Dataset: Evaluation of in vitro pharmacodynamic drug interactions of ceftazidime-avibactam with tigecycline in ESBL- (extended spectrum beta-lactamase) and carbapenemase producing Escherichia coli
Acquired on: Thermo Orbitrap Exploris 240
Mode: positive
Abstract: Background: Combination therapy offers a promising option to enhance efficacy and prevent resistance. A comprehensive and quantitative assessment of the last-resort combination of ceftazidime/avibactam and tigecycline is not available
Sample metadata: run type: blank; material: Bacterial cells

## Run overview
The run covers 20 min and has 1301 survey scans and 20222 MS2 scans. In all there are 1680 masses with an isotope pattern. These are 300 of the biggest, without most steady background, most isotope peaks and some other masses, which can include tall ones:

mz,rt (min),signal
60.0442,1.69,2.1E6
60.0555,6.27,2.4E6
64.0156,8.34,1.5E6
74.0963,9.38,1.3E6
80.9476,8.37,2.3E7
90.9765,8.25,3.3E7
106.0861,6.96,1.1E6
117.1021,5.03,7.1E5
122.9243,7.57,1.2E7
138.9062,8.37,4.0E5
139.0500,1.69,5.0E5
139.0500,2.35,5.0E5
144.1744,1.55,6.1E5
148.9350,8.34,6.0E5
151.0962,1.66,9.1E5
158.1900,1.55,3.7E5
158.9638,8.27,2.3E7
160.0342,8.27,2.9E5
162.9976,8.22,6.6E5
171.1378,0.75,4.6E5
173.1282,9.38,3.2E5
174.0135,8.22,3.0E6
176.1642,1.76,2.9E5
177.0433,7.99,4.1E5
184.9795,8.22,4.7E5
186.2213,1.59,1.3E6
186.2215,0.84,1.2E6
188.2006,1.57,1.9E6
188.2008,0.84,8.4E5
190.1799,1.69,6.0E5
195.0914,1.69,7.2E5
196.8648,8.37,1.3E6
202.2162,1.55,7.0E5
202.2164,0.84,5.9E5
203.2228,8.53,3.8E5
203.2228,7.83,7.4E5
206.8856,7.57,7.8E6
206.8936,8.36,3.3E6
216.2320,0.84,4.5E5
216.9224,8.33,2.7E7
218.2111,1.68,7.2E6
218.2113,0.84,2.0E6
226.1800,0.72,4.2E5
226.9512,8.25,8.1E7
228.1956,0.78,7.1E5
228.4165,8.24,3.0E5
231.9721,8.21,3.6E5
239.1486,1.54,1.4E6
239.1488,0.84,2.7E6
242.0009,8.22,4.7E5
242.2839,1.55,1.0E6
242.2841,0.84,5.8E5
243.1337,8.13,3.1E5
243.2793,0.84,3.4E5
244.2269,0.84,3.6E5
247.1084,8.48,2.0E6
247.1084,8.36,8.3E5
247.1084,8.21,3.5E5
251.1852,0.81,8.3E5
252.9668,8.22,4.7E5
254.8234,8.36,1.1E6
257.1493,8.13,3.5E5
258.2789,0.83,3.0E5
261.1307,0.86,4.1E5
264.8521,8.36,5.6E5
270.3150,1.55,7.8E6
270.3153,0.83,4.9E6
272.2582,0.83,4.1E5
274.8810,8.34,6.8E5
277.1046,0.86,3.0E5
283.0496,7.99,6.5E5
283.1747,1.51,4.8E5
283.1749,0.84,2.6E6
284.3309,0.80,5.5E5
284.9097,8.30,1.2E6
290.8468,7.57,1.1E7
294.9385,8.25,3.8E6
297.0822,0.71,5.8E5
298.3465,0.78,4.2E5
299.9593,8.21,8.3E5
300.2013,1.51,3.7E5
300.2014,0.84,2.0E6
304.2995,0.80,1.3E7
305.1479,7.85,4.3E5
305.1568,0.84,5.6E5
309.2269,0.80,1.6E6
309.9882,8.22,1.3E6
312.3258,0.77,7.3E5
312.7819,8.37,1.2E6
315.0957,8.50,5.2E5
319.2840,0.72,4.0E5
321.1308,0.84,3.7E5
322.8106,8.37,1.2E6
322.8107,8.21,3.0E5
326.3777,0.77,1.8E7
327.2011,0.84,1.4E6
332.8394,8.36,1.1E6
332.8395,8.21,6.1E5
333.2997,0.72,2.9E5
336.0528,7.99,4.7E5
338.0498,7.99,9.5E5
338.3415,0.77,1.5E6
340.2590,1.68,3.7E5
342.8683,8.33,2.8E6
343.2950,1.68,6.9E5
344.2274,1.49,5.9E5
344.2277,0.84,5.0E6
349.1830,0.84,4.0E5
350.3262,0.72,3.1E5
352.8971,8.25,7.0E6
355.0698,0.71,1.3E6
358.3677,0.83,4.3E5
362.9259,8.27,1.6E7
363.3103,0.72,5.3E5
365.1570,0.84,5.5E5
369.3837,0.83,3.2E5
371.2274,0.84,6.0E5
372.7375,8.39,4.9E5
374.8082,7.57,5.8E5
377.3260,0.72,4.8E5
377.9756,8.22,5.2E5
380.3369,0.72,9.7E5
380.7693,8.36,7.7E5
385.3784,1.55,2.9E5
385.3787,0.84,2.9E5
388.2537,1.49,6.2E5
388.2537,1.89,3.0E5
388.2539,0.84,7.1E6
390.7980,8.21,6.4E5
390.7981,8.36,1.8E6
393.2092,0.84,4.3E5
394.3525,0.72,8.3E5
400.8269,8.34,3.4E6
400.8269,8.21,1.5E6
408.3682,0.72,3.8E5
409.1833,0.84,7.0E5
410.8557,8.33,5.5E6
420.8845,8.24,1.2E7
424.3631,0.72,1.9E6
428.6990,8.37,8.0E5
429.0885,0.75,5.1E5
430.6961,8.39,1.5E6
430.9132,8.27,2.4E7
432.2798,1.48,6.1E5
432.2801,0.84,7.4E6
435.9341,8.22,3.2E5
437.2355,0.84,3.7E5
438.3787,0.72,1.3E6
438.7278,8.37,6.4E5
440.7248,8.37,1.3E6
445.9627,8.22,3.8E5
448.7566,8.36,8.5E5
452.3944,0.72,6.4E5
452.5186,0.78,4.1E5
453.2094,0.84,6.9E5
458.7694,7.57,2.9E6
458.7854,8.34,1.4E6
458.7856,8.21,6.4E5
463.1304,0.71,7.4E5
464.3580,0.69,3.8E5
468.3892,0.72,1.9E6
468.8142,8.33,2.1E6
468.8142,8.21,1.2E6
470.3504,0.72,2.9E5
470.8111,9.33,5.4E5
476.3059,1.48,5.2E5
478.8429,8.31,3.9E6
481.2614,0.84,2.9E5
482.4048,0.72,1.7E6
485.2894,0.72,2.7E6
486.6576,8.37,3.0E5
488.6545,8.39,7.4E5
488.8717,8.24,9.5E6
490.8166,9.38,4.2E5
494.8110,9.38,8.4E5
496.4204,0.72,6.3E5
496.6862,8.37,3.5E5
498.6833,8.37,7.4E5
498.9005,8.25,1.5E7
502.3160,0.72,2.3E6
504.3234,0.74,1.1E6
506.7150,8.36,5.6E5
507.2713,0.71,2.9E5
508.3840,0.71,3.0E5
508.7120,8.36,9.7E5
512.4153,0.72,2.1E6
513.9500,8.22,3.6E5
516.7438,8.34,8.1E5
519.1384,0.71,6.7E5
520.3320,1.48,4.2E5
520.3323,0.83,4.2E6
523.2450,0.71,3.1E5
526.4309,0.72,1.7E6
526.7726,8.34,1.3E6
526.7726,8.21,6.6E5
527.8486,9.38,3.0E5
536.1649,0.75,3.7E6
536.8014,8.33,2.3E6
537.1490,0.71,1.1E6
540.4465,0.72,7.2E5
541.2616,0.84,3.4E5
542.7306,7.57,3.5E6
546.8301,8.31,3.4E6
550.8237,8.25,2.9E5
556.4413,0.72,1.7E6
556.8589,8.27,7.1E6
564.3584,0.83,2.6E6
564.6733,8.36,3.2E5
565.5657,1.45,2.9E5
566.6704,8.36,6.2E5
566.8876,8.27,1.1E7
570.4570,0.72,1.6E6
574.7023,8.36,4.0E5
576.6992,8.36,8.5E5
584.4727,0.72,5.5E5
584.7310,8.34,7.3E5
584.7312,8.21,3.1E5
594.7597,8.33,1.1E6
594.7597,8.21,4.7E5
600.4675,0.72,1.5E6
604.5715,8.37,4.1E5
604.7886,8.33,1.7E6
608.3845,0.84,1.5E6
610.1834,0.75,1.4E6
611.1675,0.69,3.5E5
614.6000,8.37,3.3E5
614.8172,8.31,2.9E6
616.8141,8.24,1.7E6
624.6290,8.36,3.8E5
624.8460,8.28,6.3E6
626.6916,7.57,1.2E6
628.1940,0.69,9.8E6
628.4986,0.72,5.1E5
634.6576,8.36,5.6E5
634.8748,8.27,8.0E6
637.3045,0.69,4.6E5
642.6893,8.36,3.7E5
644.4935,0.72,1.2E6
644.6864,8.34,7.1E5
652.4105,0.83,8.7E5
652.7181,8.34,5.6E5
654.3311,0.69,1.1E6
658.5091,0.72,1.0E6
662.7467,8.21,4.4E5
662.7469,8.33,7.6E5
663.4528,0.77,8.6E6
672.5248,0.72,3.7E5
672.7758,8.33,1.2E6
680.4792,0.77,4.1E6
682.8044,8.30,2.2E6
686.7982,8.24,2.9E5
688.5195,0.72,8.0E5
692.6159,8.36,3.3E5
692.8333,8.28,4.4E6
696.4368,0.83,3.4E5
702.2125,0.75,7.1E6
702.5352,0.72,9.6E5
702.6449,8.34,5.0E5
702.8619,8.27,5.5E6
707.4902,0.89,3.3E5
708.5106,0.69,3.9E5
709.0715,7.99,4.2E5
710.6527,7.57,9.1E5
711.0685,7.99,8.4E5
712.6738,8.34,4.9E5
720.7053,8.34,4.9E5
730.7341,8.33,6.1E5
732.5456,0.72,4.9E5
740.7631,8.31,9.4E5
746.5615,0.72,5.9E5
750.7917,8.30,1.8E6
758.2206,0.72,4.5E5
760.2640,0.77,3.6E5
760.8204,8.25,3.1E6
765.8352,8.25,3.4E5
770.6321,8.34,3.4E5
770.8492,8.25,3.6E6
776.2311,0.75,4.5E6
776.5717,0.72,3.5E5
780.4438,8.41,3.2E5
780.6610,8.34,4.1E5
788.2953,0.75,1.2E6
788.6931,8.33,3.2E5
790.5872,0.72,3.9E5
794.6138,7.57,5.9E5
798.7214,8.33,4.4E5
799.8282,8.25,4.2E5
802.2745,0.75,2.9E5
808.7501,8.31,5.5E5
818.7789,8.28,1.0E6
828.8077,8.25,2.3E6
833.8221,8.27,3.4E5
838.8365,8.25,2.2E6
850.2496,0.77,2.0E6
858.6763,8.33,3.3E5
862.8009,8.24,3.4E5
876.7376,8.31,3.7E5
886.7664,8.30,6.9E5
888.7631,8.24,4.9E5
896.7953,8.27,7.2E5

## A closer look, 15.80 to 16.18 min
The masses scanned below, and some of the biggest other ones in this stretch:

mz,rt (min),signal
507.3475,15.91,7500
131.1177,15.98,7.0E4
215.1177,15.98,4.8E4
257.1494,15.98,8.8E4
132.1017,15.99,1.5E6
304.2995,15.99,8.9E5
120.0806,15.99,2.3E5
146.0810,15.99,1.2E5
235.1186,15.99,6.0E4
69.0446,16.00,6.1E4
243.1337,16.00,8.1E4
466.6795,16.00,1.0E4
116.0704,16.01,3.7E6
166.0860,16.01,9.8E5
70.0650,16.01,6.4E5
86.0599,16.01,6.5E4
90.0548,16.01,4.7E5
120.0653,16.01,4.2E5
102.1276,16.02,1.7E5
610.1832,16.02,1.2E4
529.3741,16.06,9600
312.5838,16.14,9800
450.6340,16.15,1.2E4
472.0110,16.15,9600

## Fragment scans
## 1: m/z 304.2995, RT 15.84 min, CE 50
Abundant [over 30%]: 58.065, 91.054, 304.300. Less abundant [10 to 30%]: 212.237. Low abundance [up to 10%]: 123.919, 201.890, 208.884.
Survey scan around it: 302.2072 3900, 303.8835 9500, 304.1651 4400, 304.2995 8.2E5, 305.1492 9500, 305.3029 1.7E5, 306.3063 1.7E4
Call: Composition C21H38N+; not identified further. Likely class: Benzene and substituted derivatives.
Annotated peaks:
  m/z 58.065 C3H8N+
  m/z 91.054 C7H7+
  m/z 212.237 C14H30N+
  m/z 304.300 C21H38N+ (precursor)

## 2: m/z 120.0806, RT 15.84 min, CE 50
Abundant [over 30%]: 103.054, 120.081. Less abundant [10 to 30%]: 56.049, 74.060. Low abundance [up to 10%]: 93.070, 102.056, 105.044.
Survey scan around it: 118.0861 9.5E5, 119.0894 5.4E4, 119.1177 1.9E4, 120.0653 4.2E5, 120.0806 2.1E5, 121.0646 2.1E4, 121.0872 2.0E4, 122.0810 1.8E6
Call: Composition C8H10N+; not identified further. May be an in-source fragment.
Annotated peaks:
  m/z 56.049 C3H6N+
  m/z 93.070 C7H9+
  m/z 103.054 C8H7+
  m/z 120.081 C8H10N+ (precursor)

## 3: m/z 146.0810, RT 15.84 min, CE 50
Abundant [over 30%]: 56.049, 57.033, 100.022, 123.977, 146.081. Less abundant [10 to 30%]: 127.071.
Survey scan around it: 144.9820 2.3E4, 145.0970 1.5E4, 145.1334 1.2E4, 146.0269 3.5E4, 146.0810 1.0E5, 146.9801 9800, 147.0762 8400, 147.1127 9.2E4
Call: Composition C6H12NO3+; not identified further.
Annotated peaks:
  m/z 56.049 C3H6N+
  m/z 57.033 C3H5O+
  m/z 146.081 C6H12NO3+ (precursor)

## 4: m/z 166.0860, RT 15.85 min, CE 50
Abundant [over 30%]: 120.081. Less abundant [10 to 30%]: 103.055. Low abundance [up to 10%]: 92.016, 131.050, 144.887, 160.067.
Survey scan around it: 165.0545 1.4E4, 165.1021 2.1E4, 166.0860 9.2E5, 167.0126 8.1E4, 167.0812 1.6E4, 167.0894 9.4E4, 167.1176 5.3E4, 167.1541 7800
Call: [M+H]+ of C9H11NO2: Phenylalanine, NC(Cc1ccccc1)C(=O)O. Likely class: Carboxylic acids and derivatives.
Possible structures for C9H11NO2 [M+H]+ (probability):
  Phenylalanine, NC(Cc1ccccc1)C(=O)O 0.94
  something else 0.06
Annotated peaks:
  m/z 103.055 C8H7+
  m/z 120.081 C8H10N+ phenylalanine immonium

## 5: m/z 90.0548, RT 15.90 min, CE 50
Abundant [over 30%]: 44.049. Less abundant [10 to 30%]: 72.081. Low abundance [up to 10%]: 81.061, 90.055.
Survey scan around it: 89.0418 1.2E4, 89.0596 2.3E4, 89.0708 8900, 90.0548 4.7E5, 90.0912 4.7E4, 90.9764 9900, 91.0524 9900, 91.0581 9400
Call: Composition C3H8NO2+; not identified further.
Possible structures for C3H7NO2 [M+H]+ (probability):
  Alanine, CC(N)C(=O)O 0.26
  Sarcosine, CNCC(=O)O 0.03
  something else 0.71
Annotated peaks:
  m/z 44.049 C2H6N+
  m/z 90.055 C3H8NO2+ (precursor)

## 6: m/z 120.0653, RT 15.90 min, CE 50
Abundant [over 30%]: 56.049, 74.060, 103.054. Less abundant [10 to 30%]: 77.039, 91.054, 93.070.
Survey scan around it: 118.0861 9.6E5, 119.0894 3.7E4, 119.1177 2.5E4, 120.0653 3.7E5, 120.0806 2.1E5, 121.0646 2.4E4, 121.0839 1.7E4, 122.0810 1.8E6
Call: Composition C4H10NO3+; not identified further.

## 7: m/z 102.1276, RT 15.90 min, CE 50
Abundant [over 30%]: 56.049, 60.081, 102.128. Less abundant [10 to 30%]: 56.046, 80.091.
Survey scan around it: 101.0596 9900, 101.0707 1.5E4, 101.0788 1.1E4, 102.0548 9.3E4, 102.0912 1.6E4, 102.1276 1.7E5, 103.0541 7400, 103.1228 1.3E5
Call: Likely formula C6H15N ([M+H]+, ion C6H16N+).

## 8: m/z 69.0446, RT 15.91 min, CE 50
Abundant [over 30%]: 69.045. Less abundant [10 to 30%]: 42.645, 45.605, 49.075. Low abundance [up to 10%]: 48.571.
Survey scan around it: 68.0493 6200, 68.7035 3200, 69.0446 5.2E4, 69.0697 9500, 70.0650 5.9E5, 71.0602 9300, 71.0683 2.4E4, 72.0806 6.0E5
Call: Composition C3H5N2+; not identified further. May be an in-source fragment.

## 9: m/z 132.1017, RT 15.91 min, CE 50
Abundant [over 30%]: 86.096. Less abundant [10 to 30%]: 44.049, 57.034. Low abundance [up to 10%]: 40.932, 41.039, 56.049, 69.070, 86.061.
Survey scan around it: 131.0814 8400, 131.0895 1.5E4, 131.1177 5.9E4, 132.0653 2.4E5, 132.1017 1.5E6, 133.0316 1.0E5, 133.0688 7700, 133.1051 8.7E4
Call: [M+H]+ of C6H13NO2; probably Leucine, CC(C)CC(N)C(=O)O or a near isomer. Likely class: Carboxylic acids and derivatives.
Annotated peaks:
  m/z 41.039 C3H5+
  m/z 44.049 C2H6N+
  m/z 56.049 C3H6N+
  m/z 57.034 C3H5O+
  m/z 69.070 C5H9+
  m/z 86.096 C5H12N+

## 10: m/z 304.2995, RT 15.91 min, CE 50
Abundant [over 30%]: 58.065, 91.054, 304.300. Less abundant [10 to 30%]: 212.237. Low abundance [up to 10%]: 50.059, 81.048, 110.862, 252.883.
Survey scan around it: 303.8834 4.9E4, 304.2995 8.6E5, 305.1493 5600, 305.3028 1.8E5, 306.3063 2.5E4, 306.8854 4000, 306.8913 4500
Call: Composition C21H38N+; not identified further. Likely class: Benzene and substituted derivatives.
Annotated peaks:
  m/z 58.065 C3H8N+
  m/z 91.054 C7H7+
  m/z 212.237 C14H30N+
  m/z 304.300 C21H38N+ (precursor)

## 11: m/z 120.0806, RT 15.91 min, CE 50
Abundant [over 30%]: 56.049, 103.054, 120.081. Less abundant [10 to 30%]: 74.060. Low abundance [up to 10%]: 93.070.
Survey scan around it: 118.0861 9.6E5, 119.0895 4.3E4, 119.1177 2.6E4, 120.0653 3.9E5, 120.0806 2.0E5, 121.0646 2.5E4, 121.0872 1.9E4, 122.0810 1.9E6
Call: Composition C8H10N+; not identified further. May be an in-source fragment.
Annotated peaks:
  m/z 56.049 C3H6N+
  m/z 93.070 C7H9+
  m/z 103.054 C8H7+
  m/z 120.081 C8H10N+ (precursor)

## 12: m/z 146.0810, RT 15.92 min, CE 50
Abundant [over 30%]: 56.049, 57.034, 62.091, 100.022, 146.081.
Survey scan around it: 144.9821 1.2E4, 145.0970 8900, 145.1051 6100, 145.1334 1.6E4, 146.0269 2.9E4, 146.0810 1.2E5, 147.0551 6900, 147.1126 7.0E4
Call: Composition C6H12NO3+; not identified further.
Annotated peaks:
  m/z 56.049 C3H6N+
  m/z 57.034 C3H5O+
  m/z 146.081 C6H12NO3+ (precursor)

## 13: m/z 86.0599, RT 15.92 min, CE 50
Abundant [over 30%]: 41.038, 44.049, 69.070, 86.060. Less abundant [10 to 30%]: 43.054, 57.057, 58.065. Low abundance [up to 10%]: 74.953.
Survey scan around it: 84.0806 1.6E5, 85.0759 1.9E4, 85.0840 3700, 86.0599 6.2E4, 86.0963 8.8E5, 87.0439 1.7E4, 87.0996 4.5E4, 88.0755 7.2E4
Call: Likely formula C4H7NO ([M+H]+, ion C4H8NO+). The spectrum may be mixed.
Possible structures for C4H7NO [M+H]+ (probability):
  pyrrolidin-3-one, O=C1CCNC1 0.10
  2-methylazetidin-3-one, CC1NCC1=O 0.03
  something else 0.87
Annotated peaks:
  m/z 41.038 C3H5+
  m/z 43.054 C3H7+
  m/z 44.049 C2H6N+
  m/z 58.065 C3H8N+
  m/z 86.060 C4H8NO+ (precursor)

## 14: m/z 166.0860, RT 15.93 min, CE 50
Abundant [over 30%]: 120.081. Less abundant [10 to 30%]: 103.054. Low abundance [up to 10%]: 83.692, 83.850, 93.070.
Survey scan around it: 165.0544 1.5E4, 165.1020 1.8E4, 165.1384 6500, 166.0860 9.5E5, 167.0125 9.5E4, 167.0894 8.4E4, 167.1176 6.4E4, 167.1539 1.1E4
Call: [M+H]+ of C9H11NO2: Phenylalanine, NC(Cc1ccccc1)C(=O)O. Likely class: Carboxylic acids and derivatives.
Possible structures for C9H11NO2 [M+H]+ (probability):
  Phenylalanine, NC(Cc1ccccc1)C(=O)O 0.95
  something else 0.05
Annotated peaks:
  m/z 103.054 C8H7+
  m/z 120.081 C8H10N+ phenylalanine immonium

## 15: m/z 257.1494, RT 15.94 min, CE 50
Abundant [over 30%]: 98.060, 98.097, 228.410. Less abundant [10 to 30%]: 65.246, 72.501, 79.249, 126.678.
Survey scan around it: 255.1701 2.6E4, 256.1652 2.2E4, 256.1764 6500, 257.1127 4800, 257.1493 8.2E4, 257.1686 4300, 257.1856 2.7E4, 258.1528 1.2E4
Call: Ion formula probably C12H21N2O4+. Much of the strong signal is not assigned to this ion.

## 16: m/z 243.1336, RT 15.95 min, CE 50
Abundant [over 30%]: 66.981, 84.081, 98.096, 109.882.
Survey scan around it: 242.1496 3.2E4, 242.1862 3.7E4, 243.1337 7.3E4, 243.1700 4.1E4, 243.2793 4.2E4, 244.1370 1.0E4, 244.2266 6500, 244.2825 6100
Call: Composition C11H19N2O4+; not identified further. Likely class: Carboxylic acids and derivatives.
Annotated peaks:
  m/z 84.081 C5H10N+
  m/z 98.096 C6H12N+

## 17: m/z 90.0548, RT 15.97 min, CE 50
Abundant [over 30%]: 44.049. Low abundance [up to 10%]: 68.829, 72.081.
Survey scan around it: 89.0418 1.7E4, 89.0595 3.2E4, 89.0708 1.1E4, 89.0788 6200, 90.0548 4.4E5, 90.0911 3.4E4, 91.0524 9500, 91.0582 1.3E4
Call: [M+H]+ of C3H7NO2; best candidate, uncertain: Alanine, CC(N)C(=O)O. Likely class: Carboxylic acids and derivatives.
Possible structures for C3H7NO2 [M+H]+ (probability):
  Alanine, CC(N)C(=O)O 0.51
  Sarcosine, CNCC(=O)O 0.13
  something else 0.36
Annotated peaks:
  m/z 44.049 C2H6N+

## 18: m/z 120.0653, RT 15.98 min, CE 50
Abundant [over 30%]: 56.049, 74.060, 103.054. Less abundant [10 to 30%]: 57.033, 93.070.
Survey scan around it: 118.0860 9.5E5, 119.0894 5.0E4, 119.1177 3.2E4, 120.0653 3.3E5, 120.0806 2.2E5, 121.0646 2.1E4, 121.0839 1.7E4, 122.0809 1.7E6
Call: Composition C4H10NO3+; not identified further. Likely class: Carboxylic acids and derivatives.
Annotated peaks:
  m/z 56.049 C3H6N+
  m/z 57.033 C3H5O+
  m/z 74.060 C3H8NO+

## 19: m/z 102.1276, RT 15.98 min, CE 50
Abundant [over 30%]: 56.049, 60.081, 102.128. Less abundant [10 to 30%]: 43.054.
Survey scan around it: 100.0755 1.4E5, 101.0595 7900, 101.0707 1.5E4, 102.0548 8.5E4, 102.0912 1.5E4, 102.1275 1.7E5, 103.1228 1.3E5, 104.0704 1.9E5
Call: Likely formula C6H15N ([M+H]+, ion C6H16N+).

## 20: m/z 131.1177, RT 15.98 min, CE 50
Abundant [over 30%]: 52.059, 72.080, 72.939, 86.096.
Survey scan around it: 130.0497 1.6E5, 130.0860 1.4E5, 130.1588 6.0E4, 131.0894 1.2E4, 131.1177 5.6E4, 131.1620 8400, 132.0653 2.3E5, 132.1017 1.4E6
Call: Likely formula C6H14N2O ([M+H]+, ion C6H15N2O+). Likely class: Carboxylic acids and derivatives.
Possible structures for C6H14N2O [M+H]+ (probability):
  2-(ethylamino)butanamide, CCNC(CC)C(N)=O 0.09
  isoleucinamide, CCC(C)C(N)C(N)=O 0.04
  2-(methylamino)pentanamide, CCCC(NC)C(N)=O 0.03
  something else 0.84
Annotated peaks:
  m/z 72.080 C4H10N+
  m/z 86.096 C5H12N+

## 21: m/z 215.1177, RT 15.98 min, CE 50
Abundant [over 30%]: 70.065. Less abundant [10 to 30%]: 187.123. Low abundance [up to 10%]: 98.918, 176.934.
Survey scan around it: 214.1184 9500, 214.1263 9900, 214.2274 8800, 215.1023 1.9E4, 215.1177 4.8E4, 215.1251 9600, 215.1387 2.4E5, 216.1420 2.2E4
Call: Composition C13H15N2O+; not identified further.
Annotated peaks:
  m/z 70.065 C4H8N+
  m/z 187.123 C12H15N2+

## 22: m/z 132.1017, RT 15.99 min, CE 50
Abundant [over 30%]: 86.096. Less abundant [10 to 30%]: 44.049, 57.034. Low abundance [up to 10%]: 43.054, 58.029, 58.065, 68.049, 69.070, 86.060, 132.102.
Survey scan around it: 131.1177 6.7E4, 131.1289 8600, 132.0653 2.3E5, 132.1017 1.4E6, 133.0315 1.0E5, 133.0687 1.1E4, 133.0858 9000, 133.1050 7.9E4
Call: [M+H]+ of C6H13NO2; probably Leucine, CC(C)CC(N)C(=O)O or a near isomer. Likely class: Carboxylic acids and derivatives.
Annotated peaks:
  m/z 44.049 C2H6N+
  m/z 57.034 C3H5O+
  m/z 58.029 C2H4NO+
  m/z 58.065 C3H8N+
  m/z 68.049 C4H6N+
  m/z 69.070 C5H9+
  m/z 86.060 C4H8NO+
  m/z 86.096 C5H12N+
  m/z 132.102 C6H14NO2+ (precursor)

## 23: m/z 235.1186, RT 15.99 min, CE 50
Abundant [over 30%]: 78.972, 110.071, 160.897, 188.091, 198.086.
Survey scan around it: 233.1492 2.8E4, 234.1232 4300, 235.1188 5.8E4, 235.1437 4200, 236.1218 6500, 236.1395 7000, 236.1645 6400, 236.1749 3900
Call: Composition C11H15N4O2+; not identified further. This scan alone may not settle the call. Much of the strong signal is not assigned to this ion.

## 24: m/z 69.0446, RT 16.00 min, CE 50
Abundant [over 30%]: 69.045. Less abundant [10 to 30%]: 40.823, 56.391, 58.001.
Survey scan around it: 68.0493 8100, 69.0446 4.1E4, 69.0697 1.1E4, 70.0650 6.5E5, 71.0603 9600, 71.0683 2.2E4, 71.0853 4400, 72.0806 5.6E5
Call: Composition C3H5N2+; not identified further. May be an in-source fragment.

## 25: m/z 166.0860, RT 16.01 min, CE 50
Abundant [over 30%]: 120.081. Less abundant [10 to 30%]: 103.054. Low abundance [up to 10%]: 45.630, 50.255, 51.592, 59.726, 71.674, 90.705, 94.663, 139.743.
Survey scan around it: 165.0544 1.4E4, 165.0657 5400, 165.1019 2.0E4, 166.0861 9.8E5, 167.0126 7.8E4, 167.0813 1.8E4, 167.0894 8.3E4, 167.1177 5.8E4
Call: [M+H]+ of C9H11NO2, probably Phenylalanine, NC(Cc1ccccc1)C(=O)O. Likely class: Carboxylic acids and derivatives. This scan alone may not settle the call.
Possible structures for C9H11NO2 [M+H]+ (probability):
  Phenylalanine, NC(Cc1ccccc1)C(=O)O 0.89
  something else 0.11
Annotated peaks:
  m/z 103.054 C8H7+
  m/z 120.081 C8H10N+ phenylalanine immonium

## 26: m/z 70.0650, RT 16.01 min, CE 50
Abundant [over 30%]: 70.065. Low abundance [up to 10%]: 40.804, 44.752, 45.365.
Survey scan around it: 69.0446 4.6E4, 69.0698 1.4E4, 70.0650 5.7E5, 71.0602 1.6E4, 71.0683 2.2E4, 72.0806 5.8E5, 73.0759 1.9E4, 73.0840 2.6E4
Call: Composition C4H8N+; not identified further. This scan alone may not settle the call.

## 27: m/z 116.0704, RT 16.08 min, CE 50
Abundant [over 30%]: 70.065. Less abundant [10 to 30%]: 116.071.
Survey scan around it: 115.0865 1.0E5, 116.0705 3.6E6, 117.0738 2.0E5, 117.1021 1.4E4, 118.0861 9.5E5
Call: Composition C5H10NO2+; not identified further. May be an in-source fragment.
Annotated peaks:
  m/z 70.065 C4H8N+
  m/z 116.071 C5H10NO2+ (precursor)

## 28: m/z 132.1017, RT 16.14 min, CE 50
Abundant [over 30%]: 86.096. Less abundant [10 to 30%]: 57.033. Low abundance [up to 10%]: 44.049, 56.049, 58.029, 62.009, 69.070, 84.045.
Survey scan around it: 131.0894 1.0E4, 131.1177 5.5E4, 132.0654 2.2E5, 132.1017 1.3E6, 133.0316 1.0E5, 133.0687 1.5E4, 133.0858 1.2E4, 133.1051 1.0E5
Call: [M+H]+ of C6H13NO2; probably Leucine, CC(C)CC(N)C(=O)O or a near isomer. Likely class: Carboxylic acids and derivatives.
Annotated peaks:
  m/z 44.049 C2H6N+
  m/z 56.049 C3H6N+
  m/z 57.033 C3H5O+
  m/z 58.029 C2H4NO+
  m/z 69.070 C5H9+
  m/z 86.096 C5H12N+

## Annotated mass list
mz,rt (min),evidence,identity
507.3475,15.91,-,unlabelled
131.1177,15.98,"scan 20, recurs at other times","probably C6H14N2O [M+H]+ (perhaps background, or a peak's tail)"
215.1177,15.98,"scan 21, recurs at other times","C13H15N2O+ (perhaps background, or a peak's tail)"
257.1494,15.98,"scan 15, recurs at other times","tentatively C12H21N2O4+ (the spectrum may be mixed) (perhaps background, or a peak's tail)"
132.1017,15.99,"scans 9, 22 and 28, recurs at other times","likely Leucine or an isomer, C6H13NO2 [M+H]+ (perhaps background, or a peak's tail)"
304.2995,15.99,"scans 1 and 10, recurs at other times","C21H38N+ (perhaps background, or a peak's tail)"
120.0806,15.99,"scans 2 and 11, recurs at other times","C8H10N+ (perhaps background, or a peak's tail)"
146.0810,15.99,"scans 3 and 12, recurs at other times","C6H12NO3+ (perhaps background, or a peak's tail)"
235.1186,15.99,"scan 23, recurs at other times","probably C11H15N4O2+ (the spectrum may be mixed) (perhaps background, or a peak's tail)"
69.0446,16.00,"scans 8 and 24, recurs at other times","probably C3H5N2+ (perhaps background, or a peak's tail)"
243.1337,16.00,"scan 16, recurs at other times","C11H19N2O4+ (perhaps background, or a peak's tail)"
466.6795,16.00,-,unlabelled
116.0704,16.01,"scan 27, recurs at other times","probably C5H10NO2+ (perhaps background, or a peak's tail)"
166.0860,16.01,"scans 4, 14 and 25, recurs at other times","Phenylalanine, C9H11NO2 [M+H]+ (perhaps background, or a peak's tail)"
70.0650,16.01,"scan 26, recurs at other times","probably C4H8N+ (perhaps background, or a peak's tail)"
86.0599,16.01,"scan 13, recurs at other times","probably C4H7NO [M+H]+ (the spectrum may be mixed) (perhaps background, or a peak's tail)"
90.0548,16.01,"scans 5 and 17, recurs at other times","tentatively Alanine, C3H7NO2 [M+H]+ (perhaps background, or a peak's tail)"
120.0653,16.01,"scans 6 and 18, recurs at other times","probably C4H10NO3+ (perhaps background, or a peak's tail)"
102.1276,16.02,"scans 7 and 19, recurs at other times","probably C6H15N [M+H]+ (perhaps background, or a peak's tail)"
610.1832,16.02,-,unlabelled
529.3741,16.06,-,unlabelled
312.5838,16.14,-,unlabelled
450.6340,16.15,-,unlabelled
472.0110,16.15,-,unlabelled